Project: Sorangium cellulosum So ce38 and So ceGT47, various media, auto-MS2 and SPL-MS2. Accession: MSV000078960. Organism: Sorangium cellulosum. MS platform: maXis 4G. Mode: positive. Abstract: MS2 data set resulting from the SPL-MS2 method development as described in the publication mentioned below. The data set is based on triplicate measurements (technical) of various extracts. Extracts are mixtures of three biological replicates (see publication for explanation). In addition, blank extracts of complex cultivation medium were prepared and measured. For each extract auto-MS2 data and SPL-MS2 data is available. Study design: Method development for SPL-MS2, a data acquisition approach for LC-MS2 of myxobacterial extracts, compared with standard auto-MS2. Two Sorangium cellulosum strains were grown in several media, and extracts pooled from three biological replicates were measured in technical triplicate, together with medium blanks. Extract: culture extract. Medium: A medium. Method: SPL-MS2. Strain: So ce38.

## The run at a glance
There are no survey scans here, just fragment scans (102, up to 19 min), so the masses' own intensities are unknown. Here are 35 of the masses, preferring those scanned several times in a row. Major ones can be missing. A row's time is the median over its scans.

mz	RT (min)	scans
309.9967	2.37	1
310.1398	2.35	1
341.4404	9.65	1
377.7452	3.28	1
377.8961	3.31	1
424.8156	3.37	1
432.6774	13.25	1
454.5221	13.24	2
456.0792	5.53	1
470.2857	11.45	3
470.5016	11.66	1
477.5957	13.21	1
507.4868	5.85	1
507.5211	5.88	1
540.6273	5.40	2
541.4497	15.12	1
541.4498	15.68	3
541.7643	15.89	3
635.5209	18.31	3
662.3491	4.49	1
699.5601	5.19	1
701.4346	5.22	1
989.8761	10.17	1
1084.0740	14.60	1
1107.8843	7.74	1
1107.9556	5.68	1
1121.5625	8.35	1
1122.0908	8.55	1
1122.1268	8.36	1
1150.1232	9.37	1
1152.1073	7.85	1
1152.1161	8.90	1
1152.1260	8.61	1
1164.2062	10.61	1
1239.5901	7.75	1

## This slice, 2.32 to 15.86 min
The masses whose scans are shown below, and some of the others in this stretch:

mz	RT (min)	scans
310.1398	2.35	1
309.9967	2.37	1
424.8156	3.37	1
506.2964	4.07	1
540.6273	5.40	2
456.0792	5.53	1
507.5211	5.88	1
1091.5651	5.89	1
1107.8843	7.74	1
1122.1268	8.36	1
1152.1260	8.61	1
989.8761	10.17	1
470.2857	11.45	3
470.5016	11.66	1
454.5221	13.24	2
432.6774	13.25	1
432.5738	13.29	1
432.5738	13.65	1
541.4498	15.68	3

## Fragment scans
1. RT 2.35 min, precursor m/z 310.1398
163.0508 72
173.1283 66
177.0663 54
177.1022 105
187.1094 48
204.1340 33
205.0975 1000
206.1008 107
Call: Candidate ion formulas, none certain: C14H20N3O5+, score 0.27. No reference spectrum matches.

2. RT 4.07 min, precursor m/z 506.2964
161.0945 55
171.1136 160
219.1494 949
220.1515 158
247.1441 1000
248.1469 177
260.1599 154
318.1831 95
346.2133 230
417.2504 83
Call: Fragments: 346.2133 C19H28N3O3+, 247.1441 C14H19N2O2+, 219.1494 C13H19N2O+, 171.1136 C8H15N2O2+. Tentative composition C25H40N5O6+. (p = 0.68).
Candidates for C25H39N5O6 [M+H]+, with the chance of each: CCCC(N)C(=O)NC(Cc1ccccc1)C(=O)NC(C(=O)NC(CCC(N)=O)C(=O)OC)C(C)C (in silico): 0.07; COC(=O)CNC(=O)C(CCCCNC(C)=O)NC(=O)C(Cc1ccccc1)NC(=O)C(N)C(C)C (in silico): 0.03; something else: 0.90

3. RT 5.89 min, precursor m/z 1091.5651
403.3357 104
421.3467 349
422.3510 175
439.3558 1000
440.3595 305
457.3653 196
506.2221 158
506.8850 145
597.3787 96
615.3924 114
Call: Assigned ions: 457.3653 C30H49O3+, 439.3558 C30H47O2+, 421.3467 C30H45O+, 403.3357 C30H43+. Ion C53H87O23+, likely [M+H]+ of C53H86O23; structure open. (p = 0.74).
Candidates for C53H86O23 [M+H]+, with the chance of each: Kudzusaponin SA3, CC1OC(OC2C(OC3C(OC4CCC5(C)C(CCC6(C)C5CC=C5C7CC(C)(C)C(O)C(OC8OCC(O)C(O)C8O)C7(C)CCC56C)C4(C)CO)OC(C(=O)O)C(O)C3O)OC(CO)C(O)C2O)C(O)C(O)C1O: 0.38; something else: 0.62

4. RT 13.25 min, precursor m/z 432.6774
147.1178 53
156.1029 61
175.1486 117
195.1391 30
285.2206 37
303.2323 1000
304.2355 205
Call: Small ions: 156.1029 C8H14NO2+, 147.1178 C11H15+. Formula: undetermined. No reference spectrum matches.

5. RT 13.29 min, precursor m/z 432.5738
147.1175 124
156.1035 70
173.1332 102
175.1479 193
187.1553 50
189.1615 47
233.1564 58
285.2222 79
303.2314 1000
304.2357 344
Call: Small ions: 173.1332 C13H17+, 147.1175 C11H15+. Formula: undetermined. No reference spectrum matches.

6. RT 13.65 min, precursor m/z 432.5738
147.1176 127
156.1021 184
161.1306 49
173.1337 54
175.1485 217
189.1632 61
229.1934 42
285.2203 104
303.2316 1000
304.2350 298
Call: Small ions: 173.1337 C13H17+, 147.1176 C11H15+. Formula: undetermined. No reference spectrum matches.

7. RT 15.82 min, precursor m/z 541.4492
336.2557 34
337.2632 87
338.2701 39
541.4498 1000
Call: Tentative composition C38H57N2+. (p = 0.70).
Candidates for C38H56N2 [M+H]+, with the chance of each: Sandacrabin A, CC(C)=CCCC(C)=CCCC(C)=CCn1c(C=C(C)CCC=C(C)CCC=C(C)C)nc2cc(C)c(C)cc21: 0.48; something else: 0.52

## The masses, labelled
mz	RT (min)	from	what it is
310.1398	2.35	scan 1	unlabelled
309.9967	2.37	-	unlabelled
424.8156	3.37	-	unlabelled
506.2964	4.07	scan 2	tentatively C25H40N5O6+
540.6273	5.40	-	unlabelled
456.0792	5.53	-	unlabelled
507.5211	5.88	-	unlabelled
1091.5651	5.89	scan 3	probably C53H86O23 [M+H]+
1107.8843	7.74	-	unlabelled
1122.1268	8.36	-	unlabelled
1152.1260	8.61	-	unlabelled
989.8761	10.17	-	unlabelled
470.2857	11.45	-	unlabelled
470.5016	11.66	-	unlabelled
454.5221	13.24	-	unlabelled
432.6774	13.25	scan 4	unlabelled
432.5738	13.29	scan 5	unlabelled
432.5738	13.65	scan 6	unlabelled
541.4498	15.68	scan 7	tentatively C38H57N2+